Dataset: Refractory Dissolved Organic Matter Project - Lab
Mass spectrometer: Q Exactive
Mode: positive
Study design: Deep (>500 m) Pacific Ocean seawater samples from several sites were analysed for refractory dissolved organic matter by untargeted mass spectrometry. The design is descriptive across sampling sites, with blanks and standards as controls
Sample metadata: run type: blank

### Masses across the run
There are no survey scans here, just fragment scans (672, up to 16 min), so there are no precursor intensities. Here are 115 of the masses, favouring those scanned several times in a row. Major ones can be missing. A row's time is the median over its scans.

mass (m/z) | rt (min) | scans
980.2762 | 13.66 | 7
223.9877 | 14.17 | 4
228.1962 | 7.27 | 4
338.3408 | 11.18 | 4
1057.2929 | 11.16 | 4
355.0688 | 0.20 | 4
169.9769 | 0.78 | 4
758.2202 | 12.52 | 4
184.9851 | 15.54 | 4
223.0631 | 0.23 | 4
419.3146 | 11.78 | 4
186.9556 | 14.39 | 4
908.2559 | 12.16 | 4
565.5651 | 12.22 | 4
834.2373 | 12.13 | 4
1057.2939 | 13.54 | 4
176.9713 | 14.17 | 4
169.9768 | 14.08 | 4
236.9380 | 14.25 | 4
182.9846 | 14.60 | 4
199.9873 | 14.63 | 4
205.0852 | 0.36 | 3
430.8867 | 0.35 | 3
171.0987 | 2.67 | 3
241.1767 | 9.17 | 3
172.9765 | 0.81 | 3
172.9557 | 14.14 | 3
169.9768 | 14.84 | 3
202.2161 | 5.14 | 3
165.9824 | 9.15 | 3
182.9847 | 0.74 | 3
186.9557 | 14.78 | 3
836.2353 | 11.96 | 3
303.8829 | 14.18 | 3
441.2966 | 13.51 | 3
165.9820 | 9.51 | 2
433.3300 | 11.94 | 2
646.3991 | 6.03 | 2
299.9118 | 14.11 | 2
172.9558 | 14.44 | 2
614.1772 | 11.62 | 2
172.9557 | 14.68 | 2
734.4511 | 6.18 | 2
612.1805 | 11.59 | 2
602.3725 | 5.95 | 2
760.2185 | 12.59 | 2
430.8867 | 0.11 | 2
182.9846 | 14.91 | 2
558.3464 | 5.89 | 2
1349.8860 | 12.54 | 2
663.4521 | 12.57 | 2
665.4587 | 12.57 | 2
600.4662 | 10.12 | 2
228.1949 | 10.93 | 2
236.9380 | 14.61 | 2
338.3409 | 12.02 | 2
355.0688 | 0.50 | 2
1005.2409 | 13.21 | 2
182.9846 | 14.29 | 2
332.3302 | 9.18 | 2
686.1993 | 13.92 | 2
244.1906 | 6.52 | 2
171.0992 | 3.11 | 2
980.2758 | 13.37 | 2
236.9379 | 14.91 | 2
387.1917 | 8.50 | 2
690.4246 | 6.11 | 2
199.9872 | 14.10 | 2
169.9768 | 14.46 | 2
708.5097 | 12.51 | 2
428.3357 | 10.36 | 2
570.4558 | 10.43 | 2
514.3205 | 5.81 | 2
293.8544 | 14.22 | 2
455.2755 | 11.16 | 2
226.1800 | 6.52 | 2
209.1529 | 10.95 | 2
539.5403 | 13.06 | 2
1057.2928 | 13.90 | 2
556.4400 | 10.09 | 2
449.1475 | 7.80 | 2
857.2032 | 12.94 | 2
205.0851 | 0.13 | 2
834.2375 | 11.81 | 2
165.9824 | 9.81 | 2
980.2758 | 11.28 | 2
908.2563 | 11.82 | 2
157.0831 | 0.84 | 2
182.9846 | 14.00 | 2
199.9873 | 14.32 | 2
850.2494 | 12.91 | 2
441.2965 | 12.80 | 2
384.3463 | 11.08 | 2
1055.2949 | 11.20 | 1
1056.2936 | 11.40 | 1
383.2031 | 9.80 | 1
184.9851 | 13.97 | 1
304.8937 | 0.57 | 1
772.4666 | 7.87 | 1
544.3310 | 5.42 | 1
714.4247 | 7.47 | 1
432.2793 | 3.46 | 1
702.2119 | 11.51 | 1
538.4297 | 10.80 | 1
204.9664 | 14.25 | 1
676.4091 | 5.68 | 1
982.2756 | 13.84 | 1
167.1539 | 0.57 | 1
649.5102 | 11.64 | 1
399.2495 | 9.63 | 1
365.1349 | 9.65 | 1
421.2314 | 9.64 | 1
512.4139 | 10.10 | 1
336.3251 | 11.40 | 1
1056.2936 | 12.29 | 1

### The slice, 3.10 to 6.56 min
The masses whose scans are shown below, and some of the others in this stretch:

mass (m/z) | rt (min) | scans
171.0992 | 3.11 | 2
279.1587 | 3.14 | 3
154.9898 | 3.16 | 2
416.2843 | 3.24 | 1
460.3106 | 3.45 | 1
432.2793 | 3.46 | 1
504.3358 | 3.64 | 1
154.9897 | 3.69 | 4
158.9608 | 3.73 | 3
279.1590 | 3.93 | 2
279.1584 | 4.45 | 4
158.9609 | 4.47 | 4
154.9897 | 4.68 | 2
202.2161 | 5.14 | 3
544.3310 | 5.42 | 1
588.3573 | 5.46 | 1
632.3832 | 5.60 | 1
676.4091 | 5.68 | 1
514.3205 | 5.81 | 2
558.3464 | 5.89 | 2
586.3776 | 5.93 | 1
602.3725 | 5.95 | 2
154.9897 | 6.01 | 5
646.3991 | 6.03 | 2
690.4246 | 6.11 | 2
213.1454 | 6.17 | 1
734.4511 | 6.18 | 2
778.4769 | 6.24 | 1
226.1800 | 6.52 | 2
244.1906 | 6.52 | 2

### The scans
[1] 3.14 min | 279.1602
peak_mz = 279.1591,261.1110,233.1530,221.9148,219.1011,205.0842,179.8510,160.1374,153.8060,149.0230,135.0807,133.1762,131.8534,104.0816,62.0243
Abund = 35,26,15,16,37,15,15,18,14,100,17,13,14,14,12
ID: Precursor loses CH2O2 to 233.1530. By mass alone: 104.0816 C3H10N3O+.

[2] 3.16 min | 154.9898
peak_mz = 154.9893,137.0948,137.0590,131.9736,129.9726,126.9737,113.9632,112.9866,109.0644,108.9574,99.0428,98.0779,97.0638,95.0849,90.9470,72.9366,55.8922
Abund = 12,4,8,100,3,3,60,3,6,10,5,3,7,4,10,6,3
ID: Probably not a sample metabolite as such: iron adduct ion, FeC4H7N2O+.

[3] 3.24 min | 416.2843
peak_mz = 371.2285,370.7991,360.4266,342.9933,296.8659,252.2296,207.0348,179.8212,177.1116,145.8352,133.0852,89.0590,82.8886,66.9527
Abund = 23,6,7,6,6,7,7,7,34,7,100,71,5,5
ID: Likely formula C18H38O9 ([M+NH4]+, ion C18H42NO9+). A better scan would help confirm this.
Structure candidates for C18H38O9 [M+NH4]+, most likely first: 3,6,9,12,15,18,21,24-octaoxahexacosan-1-ol, CCOCCOCCOCCOCCOCCOCCOCCOCCO, p=0.35; OCCOCCOCCOCCCCOCCOCCOCCOCCO, p=0.04; something else, p=0.61
Peaks: 89.0590 C4H9O2+; 133.0852 C6H13O3+; 177.1116 C8H17O4+

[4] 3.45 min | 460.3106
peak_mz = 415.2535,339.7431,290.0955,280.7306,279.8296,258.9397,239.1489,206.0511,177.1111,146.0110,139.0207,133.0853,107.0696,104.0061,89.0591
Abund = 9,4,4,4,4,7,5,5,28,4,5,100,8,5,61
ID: Tentatively PEG-10EO, CCOCCOCCOCCOCCOCCOCCOCCOCCOCCO (C20H42O10, [M+NH4]+). Likely class: Organooxygen compounds.
Structure candidates for C20H42O10 [M+NH4]+, most likely first: PEG-10EO, CCOCCOCCOCCOCCOCCOCCOCCOCCOCCO, p=0.52; something else, p=0.48
Peaks: 89.0591 C4H9O2+; 107.0696 C4H11O3+; 133.0853 C6H13O3+; 177.1111 C8H17O4+

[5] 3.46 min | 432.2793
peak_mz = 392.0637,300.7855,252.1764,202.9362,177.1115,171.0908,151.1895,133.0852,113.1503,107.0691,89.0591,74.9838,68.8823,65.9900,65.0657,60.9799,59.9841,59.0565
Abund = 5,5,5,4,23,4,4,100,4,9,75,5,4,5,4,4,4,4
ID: Likely Nonaethylene glycol, OCCOCCOCCOCCOCCOCCOCCOCCOCCO (C18H38O10, [M+NH4]+).
Structure candidates for C18H38O10 [M+NH4]+, most likely first: Nonaethylene glycol, OCCOCCOCCOCCOCCOCCOCCOCCOCCO, p=0.83; something else, p=0.17
Peaks: 89.0591 C4H9O2+; 107.0691 C4H11O3+; 133.0852 C6H13O3+; 177.1115 C8H17O4+

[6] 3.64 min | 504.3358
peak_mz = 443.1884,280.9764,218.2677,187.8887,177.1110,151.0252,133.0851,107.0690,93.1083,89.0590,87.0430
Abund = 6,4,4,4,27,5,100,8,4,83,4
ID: Tentatively CCOCCOCCOCCOCCOCCOCCOCCOCCOCCOCCO (C22H46O11, [M+NH4]+). Likely class: Organooxygen compounds.
Structure candidates for C22H46O11 [M+NH4]+, most likely first: CCOCCOCCOCCOCCOCCOCCOCCOCCOCCOCCO, p=0.62; OCCOCCOCCOCCOCCCCOCCOCCOCCOCCOCCO, p=0.03; something else, p=0.35
Peaks: 87.0430 C4H7O2+; 89.0590 C4H9O2+; 107.0690 C4H11O3+; 133.0851 C6H13O3+; 177.1110 C8H17O4+

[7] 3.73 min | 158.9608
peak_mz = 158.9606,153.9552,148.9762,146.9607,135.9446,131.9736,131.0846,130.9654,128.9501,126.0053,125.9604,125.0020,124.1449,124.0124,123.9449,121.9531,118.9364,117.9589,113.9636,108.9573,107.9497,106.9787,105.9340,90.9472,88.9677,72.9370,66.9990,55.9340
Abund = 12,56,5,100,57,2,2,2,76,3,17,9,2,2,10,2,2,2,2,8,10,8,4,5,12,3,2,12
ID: Likely inorganic or metal-containing ion.

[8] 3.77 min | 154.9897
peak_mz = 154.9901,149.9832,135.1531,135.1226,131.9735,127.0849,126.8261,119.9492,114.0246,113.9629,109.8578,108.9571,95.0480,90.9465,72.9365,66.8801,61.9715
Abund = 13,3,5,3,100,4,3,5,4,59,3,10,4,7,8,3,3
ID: Likely inorganic or metal-containing ion.

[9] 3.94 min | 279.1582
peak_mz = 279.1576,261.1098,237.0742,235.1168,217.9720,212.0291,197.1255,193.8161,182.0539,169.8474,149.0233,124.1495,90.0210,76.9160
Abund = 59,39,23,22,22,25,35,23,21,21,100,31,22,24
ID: Likely formula C16H22O4 ([M+H]+, ion C16H23O4+).

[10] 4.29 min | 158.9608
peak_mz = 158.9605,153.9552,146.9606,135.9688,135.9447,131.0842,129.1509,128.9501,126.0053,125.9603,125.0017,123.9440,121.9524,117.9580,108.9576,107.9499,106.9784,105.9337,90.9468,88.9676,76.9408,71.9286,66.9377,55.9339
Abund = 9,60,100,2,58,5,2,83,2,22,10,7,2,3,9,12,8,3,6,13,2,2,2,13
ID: Likely inorganic or metal-containing ion.

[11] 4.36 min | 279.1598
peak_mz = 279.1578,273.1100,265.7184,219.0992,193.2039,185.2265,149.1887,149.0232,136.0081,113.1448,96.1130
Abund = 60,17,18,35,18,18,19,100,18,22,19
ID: Composition C16H23O4+; not identified further. A better scan would help confirm this.

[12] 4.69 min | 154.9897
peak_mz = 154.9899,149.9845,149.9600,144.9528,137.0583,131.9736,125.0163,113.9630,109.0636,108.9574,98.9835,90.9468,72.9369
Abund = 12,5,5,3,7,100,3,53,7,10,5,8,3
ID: Likely inorganic or metal-containing ion.

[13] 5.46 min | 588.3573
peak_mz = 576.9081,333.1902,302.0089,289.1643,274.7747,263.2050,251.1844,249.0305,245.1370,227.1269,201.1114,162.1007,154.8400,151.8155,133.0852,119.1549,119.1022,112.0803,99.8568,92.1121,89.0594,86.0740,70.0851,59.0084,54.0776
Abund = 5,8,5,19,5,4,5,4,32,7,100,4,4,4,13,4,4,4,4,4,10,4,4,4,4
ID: Likely formula C26H50O13 ([M+NH4]+, ion C26H54NO13+).
Structure candidates for C26H50O13 [M+NH4]+, most likely first: O=C(O)CCCCCCC(=O)OCCOCCOCCOCCOCCOCCOCCOCCOCCO (in silico), p=0.17; CC(=CCCOCCOCCOCCOCCOCCOCCOCCOCCOCCOCCO)C(=O)O, p=0.04; something else, p=0.79
Peaks: 89.0594 C4H9O2+; 133.0852 C6H13O3+; 201.1114 C10H17O4+; 227.1269 C12H19O4+; 245.1370 C12H21O5+; 251.1844 C12H27O5+

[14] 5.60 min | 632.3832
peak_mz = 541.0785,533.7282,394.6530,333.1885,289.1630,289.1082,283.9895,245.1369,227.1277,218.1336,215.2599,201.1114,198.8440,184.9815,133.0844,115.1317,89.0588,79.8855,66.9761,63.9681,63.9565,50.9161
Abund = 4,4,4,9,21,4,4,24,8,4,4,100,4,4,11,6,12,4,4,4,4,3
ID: Likely formula C28H54O14 ([M+NH4]+, ion C28H58NO14+).
Structure candidates for C28H54O14 [M+NH4]+, most likely first: O=C(O)CCCCCCC(=O)OCCOCCOCCOCCOCCOCCOCCOCCOCCOCCO (in silico), p=0.17; C=C(C)C(=O)OCCOCCOCCOCCOCCOCCOCCOCCOCCOCCOCCOCCO, p=0.08; something else, p=0.75
Peaks: 89.0588 C4H9O2+; 133.0844 C6H13O3+; 201.1114 C10H17O4+; 245.1369 C12H21O5+; 289.1630 C14H25O6+; 333.1885 C16H29O7+

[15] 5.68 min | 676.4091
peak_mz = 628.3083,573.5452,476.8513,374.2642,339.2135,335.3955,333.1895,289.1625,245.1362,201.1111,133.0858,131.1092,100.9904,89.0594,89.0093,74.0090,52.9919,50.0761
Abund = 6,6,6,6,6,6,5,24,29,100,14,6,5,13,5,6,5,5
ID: Likely formula C30H58O15 ([M+NH4]+, ion C30H62NO15+).
Structure candidates for C30H58O15 [M+NH4]+, most likely first: O=C(O)CCCCCCC(=O)OCCOCCOCCOCCOCCOCCOCCOCCOCCOCCOCCO (in silico), p=0.21; something else, p=0.79
Peaks: 89.0594 C4H9O2+; 133.0858 C6H13O3+; 201.1111 C10H17O4+; 245.1362 C12H21O5+; 289.1625 C14H25O6+; 333.1895 C16H29O7+; 339.2135 C19H31O5+

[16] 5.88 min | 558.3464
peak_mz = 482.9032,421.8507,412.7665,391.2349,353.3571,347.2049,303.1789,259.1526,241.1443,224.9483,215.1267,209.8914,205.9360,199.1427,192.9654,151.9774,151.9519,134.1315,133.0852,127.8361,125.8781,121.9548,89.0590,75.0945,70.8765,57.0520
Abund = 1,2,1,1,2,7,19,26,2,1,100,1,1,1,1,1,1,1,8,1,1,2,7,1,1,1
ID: Likely formula C25H48O12 ([M+NH4]+, ion C25H52NO12+).
Structure candidates for C25H48O12 [M+NH4]+, most likely first: O=C(O)CCCCCCCC(=O)OCCOCCOCCOCCOCCOCCOCCOCCO (in silico), p=0.13; O=C(CCCCCCCC(=O)OCCOCCOCCOCCO)OCCOCCOCCOCCO (in silico), p=0.09; something else, p=0.78
Peaks: 89.0590 C4H9O2+; 133.0852 C6H13O3+; 215.1267 C11H19O4+; 259.1526 C13H23O5+; 303.1789 C15H27O6+

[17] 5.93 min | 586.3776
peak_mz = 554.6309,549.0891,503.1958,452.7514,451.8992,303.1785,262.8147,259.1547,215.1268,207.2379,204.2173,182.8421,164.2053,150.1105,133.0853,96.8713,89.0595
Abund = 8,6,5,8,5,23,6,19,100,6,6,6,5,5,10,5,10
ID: By mass alone: 133.0853 C6H13O3+, 89.0595 C4H9O2+. Ranked ion formulas (unconfirmed): C27H56NO12+ 0.17.

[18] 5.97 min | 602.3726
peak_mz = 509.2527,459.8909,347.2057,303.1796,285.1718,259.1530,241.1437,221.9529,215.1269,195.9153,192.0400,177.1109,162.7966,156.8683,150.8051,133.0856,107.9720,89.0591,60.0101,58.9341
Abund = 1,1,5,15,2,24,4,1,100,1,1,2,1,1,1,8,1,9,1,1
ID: Likely formula C27H52O13 ([M+NH4]+, ion C27H56NO13+).
Structure candidates for C27H52O13 [M+NH4]+, most likely first: O=C(O)CCCCCCCC(=O)OCCOCCOCCOCCOCCOCCOCCOCCOCCO (in silico), p=0.15; O=C(CCCCCCCC(=O)OCCOCCOCCOCCOCCO)OCCOCCOCCOCCO (in silico), p=0.07; something else, p=0.78
Peaks: 89.0591 C4H9O2+; 133.0856 C6H13O3+; 215.1269 C11H19O4+; 259.1530 C13H23O5+; 303.1796 C15H27O6+

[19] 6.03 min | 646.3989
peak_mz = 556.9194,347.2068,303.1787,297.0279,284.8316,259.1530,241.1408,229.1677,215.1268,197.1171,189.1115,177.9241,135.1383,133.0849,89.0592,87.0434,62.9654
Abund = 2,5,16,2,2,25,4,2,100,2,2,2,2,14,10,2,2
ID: Likely formula C29H56O14 ([M+NH4]+, ion C29H60NO14+).
Structure candidates for C29H56O14 [M+NH4]+, most likely first: O=C(O)CCCCCCCC(=O)OCCOCCOCCOCCOCCOCCOCCOCCOCCOCCO (in silico), p=0.16; something else, p=0.84
Peaks: 89.0592 C4H9O2+; 133.0849 C6H13O3+; 215.1268 C11H19O4+; 259.1530 C13H23O5+; 303.1787 C15H27O6+

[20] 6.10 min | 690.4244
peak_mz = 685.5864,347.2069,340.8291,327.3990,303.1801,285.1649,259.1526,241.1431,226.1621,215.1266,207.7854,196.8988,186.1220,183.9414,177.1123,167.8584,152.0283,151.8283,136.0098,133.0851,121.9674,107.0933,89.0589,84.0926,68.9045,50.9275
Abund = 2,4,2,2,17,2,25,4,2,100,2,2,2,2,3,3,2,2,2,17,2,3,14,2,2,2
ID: Likely formula C31H60O15 ([M+NH4]+, ion C31H64NO15+).
Structure candidates for C31H60O15 [M+NH4]+, most likely first: O=C(O)CCCCCCCC(=O)OCCOCCOCCOCCOCCOCCOCCOCCOCCOCCOCCO (in silico), p=0.20; something else, p=0.80
Peaks: 89.0589 C4H9O2+; 133.0851 C6H13O3+; 215.1266 C11H19O4+; 259.1526 C13H23O5+; 303.1801 C18H25NO3+•

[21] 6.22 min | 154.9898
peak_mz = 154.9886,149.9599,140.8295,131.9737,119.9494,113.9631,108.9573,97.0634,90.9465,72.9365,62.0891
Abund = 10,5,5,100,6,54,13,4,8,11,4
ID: Likely inorganic or metal-containing ion.

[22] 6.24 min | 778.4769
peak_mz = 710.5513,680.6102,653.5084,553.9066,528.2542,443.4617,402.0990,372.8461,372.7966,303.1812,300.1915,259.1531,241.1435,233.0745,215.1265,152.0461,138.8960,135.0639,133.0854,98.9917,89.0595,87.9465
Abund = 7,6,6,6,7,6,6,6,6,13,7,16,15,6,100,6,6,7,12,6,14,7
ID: Likely formula C35H68O17 ([M+NH4]+, ion C35H72NO17+).
Structure candidates for C35H68O17 [M+NH4]+, most likely first: O=C(O)CCCCCCCC(=O)OCCOCCOCCOCCOCCOCCOCCOCCOCCOCCOCCOCCOCCO (in silico), p=0.22; something else, p=0.78
Peaks: 89.0595 C4H9O2+; 133.0854 C6H13O3+; 135.0639 C5H11O4+; 215.1265 C11H19O4+; 259.1531 C13H23O5+; 303.1812 C18H25NO3+•

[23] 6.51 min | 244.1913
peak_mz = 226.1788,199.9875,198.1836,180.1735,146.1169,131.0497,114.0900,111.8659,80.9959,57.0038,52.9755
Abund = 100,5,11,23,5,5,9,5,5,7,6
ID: Likely formula C13H25NO3 ([M+H]+, ion C13H26NO3+).
Peaks: 80.9959 C4HO2+; 114.0900 C6H12NO+ (C7H14O2 lost); 146.1169 C7H16NO2+ (C6H10O lost); 180.1735 C12H22N+ (CH2O2 + H2O lost); 198.1836 C12H24NO+ (CH2O2 lost); 226.1788 C13H24NO2+ (H2O lost)

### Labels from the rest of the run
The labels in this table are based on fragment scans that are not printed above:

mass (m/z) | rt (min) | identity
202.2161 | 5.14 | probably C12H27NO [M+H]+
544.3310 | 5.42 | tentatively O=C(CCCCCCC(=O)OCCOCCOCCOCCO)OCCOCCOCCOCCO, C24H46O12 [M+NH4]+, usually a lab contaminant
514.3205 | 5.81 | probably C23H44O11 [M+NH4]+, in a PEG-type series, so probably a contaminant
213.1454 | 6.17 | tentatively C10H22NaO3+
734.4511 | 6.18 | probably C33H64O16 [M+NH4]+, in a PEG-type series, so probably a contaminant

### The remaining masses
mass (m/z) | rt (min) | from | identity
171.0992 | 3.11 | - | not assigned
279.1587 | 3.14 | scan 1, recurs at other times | not assigned (perhaps background, or a peak's tail)
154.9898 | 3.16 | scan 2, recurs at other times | probably an iron adduct ion (perhaps background, or a peak's tail)
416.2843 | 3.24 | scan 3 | probably C18H38O9 [M+NH4]+
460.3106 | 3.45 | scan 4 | tentatively PEG-10EO, C20H42O10 [M+NH4]+, usually a lab contaminant
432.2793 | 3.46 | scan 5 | likely Nonaethylene glycol, C18H38O10 [M+NH4]+, usually a lab contaminant
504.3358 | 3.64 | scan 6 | tentatively CCOCCOCCOCCOCCOCCOCCOCCOCCOCCOCCO, C22H46O11 [M+NH4]+, usually a lab contaminant
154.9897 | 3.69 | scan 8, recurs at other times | probably an inorganic or metal-containing ion (perhaps background, or a peak's tail)
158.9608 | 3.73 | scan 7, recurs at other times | probably an inorganic or metal-containing ion (perhaps background, or a peak's tail)
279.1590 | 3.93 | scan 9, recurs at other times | probably C16H22O4 [M+H]+ (perhaps background, or a peak's tail)
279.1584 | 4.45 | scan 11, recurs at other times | probably C16H23O4+ (perhaps background, or a peak's tail)
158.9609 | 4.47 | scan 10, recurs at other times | probably an inorganic or metal-containing ion (perhaps background, or a peak's tail)
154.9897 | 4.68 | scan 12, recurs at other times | probably an inorganic or metal-containing ion (perhaps background, or a peak's tail)
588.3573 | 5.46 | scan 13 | probably C26H50O13 [M+NH4]+
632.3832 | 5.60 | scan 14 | probably C28H54O14 [M+NH4]+
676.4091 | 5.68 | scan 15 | probably C30H58O15 [M+NH4]+
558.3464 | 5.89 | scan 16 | probably C25H48O12 [M+NH4]+, in a PEG-type series, so probably a contaminant
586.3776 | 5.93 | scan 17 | not assigned
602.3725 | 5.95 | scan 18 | probably C27H52O13 [M+NH4]+, in a PEG-type series, so probably a contaminant
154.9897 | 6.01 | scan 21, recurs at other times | probably an inorganic or metal-containing ion (perhaps background, or a peak's tail)
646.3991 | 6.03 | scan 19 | probably C29H56O14 [M+NH4]+, in a PEG-type series, so probably a contaminant
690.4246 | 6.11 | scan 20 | probably C31H60O15 [M+NH4]+, in a PEG-type series, so probably a contaminant
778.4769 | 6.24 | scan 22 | probably C35H68O17 [M+NH4]+, in a PEG-type series, so probably a contaminant
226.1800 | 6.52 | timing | probably [M+H-H2O]+ of the molecule that gives 244.1906 (C13H25NO3)
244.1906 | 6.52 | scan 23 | probably C13H25NO3 [M+H]+

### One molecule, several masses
- At 6.52 min, 2 masses probably come from one molecule, C13H25NO3: 244.1906 [M+H]+ and 226.1800 [M+H-H2O]+.